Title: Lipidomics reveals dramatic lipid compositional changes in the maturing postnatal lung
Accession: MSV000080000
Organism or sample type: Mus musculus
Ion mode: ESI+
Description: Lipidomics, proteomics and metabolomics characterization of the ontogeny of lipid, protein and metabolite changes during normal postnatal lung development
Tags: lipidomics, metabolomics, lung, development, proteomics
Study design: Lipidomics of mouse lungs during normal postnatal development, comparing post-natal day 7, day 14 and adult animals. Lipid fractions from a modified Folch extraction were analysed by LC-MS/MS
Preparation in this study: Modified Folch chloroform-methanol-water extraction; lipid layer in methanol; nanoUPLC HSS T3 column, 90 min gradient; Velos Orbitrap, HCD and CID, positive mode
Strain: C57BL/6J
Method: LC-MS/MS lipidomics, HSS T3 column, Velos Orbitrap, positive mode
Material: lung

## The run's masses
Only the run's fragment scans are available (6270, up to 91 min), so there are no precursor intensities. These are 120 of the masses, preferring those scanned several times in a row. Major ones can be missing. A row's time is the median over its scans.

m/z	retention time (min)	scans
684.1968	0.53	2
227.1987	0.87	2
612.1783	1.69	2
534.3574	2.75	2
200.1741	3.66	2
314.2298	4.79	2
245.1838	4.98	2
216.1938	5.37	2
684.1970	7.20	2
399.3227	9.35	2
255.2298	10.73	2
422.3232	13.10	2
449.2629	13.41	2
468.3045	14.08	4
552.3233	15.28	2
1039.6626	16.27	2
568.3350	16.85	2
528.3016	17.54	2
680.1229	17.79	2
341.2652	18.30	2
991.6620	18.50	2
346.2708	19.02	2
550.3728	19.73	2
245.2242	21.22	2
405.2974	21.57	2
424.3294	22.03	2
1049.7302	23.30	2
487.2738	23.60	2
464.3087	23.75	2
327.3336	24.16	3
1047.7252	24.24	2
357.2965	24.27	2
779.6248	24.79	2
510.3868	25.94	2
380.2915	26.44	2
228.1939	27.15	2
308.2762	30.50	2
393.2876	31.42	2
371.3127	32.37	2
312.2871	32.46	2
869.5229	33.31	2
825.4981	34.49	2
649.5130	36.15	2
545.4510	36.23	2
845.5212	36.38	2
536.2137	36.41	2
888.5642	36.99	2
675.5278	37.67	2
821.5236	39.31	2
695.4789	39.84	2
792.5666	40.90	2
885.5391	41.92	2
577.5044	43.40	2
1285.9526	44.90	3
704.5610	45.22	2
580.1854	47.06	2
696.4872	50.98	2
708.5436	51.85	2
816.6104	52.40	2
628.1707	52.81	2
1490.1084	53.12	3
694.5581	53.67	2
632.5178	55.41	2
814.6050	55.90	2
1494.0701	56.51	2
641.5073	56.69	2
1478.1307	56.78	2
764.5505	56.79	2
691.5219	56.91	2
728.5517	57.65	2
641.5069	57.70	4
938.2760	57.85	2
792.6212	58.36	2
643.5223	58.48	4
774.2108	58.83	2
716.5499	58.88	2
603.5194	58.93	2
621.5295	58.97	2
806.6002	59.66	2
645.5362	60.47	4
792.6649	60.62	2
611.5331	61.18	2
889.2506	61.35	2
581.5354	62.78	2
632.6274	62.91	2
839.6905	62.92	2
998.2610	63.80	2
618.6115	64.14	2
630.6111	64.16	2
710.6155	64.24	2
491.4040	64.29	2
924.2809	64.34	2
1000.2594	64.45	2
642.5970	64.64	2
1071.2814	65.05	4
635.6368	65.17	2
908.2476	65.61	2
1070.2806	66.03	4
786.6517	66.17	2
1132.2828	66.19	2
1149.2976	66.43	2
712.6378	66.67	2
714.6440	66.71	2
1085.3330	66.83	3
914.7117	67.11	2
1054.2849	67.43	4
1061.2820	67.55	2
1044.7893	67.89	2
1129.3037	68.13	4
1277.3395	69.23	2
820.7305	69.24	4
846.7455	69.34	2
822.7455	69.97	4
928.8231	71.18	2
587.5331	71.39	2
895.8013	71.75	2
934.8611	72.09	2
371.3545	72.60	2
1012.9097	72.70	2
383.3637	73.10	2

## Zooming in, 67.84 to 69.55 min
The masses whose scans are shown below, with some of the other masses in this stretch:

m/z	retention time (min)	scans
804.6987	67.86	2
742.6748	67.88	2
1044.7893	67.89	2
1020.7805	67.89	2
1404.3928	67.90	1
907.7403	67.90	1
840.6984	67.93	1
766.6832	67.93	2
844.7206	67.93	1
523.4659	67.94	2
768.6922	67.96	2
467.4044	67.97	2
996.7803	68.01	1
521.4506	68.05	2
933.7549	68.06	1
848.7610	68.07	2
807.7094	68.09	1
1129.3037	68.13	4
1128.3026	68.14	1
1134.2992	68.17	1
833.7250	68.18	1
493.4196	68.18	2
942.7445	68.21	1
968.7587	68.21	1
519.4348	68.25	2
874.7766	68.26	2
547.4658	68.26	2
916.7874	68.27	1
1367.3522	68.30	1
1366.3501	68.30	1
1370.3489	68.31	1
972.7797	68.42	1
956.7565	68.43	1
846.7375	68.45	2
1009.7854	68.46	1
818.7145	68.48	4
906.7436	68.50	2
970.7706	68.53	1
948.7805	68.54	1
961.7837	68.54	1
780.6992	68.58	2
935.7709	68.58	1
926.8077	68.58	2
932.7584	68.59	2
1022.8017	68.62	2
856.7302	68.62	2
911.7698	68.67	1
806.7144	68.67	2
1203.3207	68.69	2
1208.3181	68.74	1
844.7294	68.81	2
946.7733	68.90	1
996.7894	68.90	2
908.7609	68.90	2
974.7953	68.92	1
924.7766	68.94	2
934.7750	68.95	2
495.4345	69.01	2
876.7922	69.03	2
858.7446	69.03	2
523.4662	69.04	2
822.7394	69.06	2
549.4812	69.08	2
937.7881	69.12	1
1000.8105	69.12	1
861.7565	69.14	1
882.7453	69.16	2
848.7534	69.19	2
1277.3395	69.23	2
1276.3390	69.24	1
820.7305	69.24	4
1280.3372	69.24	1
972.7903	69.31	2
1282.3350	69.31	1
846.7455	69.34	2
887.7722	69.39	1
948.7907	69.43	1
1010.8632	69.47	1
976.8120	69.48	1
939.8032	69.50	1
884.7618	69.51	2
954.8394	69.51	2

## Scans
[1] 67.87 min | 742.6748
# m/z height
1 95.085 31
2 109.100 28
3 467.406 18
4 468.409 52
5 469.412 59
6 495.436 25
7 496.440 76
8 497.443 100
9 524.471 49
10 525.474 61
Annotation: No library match. No formula scored well. By mass alone: 109.100 C8H13+, 95.085 C7H11+.

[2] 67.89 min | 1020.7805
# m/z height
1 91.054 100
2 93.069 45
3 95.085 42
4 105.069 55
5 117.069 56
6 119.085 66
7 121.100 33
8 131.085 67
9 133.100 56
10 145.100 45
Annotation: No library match. No formula scored well. By mass alone: 145.100 C11H13+, 133.100 C10H13+, 131.085 C10H11+, 121.100 C9H13+, 119.085 C9H11+, 117.069 C9H9+, 105.069 C8H9+, 95.085 C7H11+, 93.069 C7H9+, 91.054 C7H7+.

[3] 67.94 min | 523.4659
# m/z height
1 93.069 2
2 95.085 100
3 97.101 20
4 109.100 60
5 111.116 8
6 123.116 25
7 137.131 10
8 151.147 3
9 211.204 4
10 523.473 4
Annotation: Tentative composition C33H63O4+.
Annotated peaks: 95.085: C7H11+; 97.101: C7H13+; 109.100: C8H13+; 111.116: C8H15+; 123.116: C9H15+; 137.131: C10H17+; 211.204: C14H27O+; 523.473: C33H63O4+ (precursor)

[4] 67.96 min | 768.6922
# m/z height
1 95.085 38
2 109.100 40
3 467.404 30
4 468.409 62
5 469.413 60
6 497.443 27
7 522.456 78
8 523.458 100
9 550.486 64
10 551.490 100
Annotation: The ion is C47H92NO6+. The selected precursor is its M+2 isotope peak.

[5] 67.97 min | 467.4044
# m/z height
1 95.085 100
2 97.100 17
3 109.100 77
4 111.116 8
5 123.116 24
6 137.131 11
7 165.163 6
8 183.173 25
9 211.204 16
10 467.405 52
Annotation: Tentative composition C29H55O4+.
Annotated peaks: 95.085: C7H11+; 97.100: C7H13+; 109.100: C8H13+; 111.116: C8H15+; 123.116: C9H15+; 137.131: C10H17+; 165.163: C12H21+; 183.173: C12H23O+; 211.204: C14H27O+; 467.405: C29H55O4+ (precursor)

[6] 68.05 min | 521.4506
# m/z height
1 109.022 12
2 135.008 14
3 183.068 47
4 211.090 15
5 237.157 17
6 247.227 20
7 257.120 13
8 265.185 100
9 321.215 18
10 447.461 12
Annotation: The ion is C33H61O4+. This scan alone may not settle the call.

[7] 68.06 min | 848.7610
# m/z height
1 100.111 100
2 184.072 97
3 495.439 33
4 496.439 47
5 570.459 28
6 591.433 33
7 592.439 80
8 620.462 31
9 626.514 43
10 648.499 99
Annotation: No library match. No formula scored well. By mass alone: 100.111 C6H14N+.

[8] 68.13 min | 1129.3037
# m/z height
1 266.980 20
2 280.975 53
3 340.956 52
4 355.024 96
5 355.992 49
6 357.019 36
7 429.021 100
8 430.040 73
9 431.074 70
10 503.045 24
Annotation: Likely siloxane background ion. This scan alone may not settle the call.

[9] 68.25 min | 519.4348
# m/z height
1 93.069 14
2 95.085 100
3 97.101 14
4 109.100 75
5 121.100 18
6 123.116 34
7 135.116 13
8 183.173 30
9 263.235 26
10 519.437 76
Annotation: Likely formula C33H60O5 ([M+H-H2O]+, ion C33H59O4+). Likely class: Glycerolipids.
Annotated peaks: 93.069: C7H9+; 95.085: C7H11+; 97.101: C7H13+; 109.100: C8H13+; 121.100: C9H13+; 123.116: C9H15+; 135.116: C10H15+; 183.173: C12H23O+; 263.235: C18H31O+; 519.437: C33H59O4+ (precursor)

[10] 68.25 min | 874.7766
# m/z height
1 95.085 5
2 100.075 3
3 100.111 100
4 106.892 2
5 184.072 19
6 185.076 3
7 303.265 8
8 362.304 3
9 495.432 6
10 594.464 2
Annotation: Tentative composition C55H104NO6+.
Annotated peaks: 95.085: C7H11+; 100.111: C6H14N+; 303.265: C21H35O+

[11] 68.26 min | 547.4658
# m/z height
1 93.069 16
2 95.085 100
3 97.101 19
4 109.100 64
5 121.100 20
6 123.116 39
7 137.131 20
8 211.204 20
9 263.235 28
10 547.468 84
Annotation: Likely formula C35H64O5 ([M+H-H2O]+, ion C35H63O4+). Likely class: Glycerolipids.
Annotated peaks: 93.069: C7H9+; 95.085: C7H11+; 97.101: C7H13+; 109.100: C8H13+; 121.100: C9H13+; 123.116: C9H15+; 137.131: C10H17+; 211.204: C14H27O+; 263.235: C18H31O+; 547.468: C35H63O4+ (precursor)

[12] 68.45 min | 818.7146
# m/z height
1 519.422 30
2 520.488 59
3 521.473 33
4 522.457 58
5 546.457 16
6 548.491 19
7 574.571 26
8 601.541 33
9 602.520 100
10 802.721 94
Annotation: Tentative composition C51H96NO6+.

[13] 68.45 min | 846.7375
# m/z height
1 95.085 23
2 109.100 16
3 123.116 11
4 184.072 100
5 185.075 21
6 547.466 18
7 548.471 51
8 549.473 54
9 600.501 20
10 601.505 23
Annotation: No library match. No formula scored well. By mass alone: 123.116 C9H15+, 109.100 C8H13+, 95.085 C7H11+.

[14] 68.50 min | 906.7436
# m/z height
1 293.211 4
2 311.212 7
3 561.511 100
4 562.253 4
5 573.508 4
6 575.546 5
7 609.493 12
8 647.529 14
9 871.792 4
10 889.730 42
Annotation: Tentative composition C58H100NO6+. This scan alone may not settle the call.

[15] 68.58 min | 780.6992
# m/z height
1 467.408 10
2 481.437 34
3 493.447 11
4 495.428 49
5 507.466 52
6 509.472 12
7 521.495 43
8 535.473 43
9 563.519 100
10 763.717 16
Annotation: Tentative composition C48H94NO6+.

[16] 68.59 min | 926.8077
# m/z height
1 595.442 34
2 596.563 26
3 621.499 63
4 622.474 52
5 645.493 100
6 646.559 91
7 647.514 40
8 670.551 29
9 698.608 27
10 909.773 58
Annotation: Tentative composition C59H108NO6+.

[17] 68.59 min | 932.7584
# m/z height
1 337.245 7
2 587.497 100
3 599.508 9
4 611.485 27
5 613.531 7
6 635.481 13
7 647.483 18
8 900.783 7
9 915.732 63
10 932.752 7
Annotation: The ion is C60H102NO6+. Likely class: Glycerolipids. This scan alone may not settle the call.
Annotated peaks: 587.497: C38H67O4+; 611.485: C39H65NO4+•; 613.531: C44H69O+

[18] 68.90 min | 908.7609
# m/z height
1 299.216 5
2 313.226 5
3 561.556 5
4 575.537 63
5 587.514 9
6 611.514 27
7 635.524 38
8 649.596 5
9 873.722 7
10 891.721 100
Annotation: The ion is C58H102NO6+.

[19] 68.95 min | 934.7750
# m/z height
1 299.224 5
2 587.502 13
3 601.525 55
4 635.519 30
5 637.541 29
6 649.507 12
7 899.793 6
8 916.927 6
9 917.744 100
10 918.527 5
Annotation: Tentative composition C60H104NO6+. This scan alone may not settle the call.

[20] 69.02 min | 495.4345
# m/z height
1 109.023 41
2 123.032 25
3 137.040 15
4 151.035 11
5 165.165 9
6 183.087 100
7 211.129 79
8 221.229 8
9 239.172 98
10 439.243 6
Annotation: The ion is C31H59O4+. This scan alone may not settle the call. Much of the strong signal is not assigned to this ion.

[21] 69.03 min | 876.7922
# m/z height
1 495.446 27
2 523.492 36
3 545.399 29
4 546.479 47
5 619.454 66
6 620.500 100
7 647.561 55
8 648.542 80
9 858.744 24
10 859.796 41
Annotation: Tentative composition C55H106NO6+.

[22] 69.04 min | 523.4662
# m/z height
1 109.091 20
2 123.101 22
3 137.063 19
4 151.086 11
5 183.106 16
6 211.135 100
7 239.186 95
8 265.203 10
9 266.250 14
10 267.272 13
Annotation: The ion is C33H63O4+. This scan alone may not settle the call.

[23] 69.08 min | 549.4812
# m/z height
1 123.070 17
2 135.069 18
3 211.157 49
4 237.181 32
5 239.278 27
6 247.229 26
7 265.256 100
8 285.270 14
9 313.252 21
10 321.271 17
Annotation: The ion is C35H65O4+. This scan alone may not settle the call.

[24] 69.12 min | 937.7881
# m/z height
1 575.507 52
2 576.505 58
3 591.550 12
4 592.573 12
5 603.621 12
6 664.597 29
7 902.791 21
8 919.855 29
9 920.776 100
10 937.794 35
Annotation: Tentative composition C59H105N2O6+. Another ion of the same compound would help confirm this.

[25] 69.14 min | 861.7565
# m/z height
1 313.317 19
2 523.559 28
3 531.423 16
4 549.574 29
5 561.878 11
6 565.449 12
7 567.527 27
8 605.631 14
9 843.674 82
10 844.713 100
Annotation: Tentative composition C53H101N2O6+. Another ion of the same compound would help confirm this.

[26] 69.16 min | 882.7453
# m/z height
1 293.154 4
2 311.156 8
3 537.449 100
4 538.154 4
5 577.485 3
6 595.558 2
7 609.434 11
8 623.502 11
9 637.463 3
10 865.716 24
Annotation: Tentative composition C56H100NO6+.
Annotated peaks: 537.449: C33H61O5+

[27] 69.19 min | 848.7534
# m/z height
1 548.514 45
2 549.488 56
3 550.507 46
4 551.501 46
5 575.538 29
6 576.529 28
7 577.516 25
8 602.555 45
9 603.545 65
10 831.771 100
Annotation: Tentative composition C53H100NO6+. The selected precursor is its M+2 isotope peak.

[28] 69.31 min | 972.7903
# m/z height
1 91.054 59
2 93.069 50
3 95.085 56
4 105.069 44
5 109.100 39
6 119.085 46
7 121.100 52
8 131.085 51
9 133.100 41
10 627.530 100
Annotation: Tentative composition C63H106NO6+.
Annotated peaks: 91.054: C7H7+; 93.069: C7H9+; 95.085: C7H11+; 105.069: C8H9+; 109.100: C8H13+; 119.085: C9H11+; 121.100: C9H13+; 131.085: C10H11+; 133.100: C10H13+; 627.530: C41H71O4+

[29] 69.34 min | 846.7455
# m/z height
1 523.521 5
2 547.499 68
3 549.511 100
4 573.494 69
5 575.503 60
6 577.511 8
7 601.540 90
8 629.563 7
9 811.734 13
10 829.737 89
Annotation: Tentative composition C53H100NO6+.

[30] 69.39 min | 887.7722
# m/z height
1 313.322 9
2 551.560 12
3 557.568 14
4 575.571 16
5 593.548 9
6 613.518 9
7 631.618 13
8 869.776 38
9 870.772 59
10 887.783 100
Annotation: Tentative composition C55H103N2O6+. Another ion of the same compound would help confirm this.

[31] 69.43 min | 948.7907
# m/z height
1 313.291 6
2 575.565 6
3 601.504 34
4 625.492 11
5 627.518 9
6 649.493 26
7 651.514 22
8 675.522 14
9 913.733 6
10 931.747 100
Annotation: The ion is C61H106NO6+. This scan alone may not settle the call. Much of the strong signal is not assigned to this ion.

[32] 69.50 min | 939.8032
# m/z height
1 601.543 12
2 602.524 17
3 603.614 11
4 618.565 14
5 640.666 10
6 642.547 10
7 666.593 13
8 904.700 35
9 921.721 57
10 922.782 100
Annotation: Tentative composition C59H107N2O6+. Another ion of the same compound would help confirm this.
Annotated peaks: 602.524: C39H70O4+•; 603.614: C40H79N2O+; 618.565: C39H74N2O3+•; 922.782: C59H104NO6+ loss of NH3

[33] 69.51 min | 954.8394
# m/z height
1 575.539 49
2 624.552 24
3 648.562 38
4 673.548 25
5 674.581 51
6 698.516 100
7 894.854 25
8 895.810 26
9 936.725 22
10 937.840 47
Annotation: Tentative composition C61H112NO6+.

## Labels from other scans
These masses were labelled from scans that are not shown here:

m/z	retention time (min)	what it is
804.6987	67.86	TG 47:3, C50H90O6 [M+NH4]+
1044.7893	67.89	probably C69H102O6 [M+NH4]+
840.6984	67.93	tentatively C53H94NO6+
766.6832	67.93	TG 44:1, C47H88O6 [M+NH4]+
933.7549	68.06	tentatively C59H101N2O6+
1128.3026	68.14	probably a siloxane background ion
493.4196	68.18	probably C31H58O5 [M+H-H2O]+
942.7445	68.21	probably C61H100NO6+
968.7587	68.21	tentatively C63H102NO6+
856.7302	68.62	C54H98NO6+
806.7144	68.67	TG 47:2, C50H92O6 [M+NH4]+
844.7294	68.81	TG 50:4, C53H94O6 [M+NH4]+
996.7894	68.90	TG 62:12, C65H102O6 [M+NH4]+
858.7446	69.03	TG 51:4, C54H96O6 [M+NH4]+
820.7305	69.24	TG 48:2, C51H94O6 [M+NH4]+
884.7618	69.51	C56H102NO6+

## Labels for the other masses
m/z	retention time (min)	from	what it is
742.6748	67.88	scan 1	unknown
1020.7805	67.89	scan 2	unknown
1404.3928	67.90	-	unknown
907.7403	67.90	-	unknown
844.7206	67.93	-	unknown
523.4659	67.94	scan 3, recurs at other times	tentatively C33H63O4+ (perhaps background, or a peak's tail)
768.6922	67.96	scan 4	perhaps an isotope peak of C47H92NO6+
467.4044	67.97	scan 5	tentatively C29H55O4+
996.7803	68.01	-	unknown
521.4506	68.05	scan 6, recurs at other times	probably C33H61O4+ (perhaps background, or a peak's tail)
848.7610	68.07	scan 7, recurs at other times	unknown (perhaps background, or a peak's tail)
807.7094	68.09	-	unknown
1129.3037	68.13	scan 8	probably a siloxane background ion
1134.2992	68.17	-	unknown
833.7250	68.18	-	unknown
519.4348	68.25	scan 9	probably C33H60O5 [M+H-H2O]+
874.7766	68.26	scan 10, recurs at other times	tentatively C55H104NO6+ (perhaps background, or a peak's tail)
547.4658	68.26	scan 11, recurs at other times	probably C35H64O5 [M+H-H2O]+ (perhaps background, or a peak's tail)
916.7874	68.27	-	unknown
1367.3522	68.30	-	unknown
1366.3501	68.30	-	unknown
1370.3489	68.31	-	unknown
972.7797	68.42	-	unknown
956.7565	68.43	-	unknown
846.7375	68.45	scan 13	unknown
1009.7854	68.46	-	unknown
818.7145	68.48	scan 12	tentatively C51H96NO6+
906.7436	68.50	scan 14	tentatively C58H100NO6+
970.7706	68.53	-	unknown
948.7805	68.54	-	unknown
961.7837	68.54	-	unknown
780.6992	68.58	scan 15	tentatively C48H94NO6+
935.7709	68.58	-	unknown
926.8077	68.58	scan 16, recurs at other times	tentatively C59H108NO6+ (perhaps background, or a peak's tail)
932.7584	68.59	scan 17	probably C60H102NO6+
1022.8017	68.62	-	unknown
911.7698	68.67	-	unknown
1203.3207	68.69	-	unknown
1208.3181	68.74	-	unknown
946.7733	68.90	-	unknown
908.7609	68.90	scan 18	probably C58H102NO6+
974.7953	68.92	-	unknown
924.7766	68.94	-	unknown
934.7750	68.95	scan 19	tentatively C60H104NO6+
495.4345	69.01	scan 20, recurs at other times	probably C31H59O4+ (the spectrum may be mixed) (perhaps background, or a peak's tail)
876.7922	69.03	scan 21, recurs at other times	tentatively C55H106NO6+ (perhaps background, or a peak's tail)
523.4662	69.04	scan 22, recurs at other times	probably C33H63O4+ (perhaps background, or a peak's tail)
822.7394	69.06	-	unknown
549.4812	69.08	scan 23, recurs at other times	probably C35H65O4+ (perhaps background, or a peak's tail)
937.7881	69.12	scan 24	tentatively C59H105N2O6+
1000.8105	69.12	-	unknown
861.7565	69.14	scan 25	tentatively C53H101N2O6+
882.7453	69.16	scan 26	tentatively C56H100NO6+
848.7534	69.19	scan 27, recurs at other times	perhaps an isotope peak of C53H100NO6+ (perhaps background, or a peak's tail)
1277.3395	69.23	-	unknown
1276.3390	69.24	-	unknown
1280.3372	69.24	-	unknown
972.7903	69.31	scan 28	tentatively C63H106NO6+
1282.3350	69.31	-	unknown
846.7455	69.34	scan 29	tentatively C53H100NO6+
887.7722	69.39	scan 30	tentatively C55H103N2O6+
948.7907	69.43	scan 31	probably C61H106NO6+ (the spectrum may be mixed)
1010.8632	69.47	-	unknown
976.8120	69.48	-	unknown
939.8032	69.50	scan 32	tentatively C59H107N2O6+
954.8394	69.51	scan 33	tentatively C61H112NO6+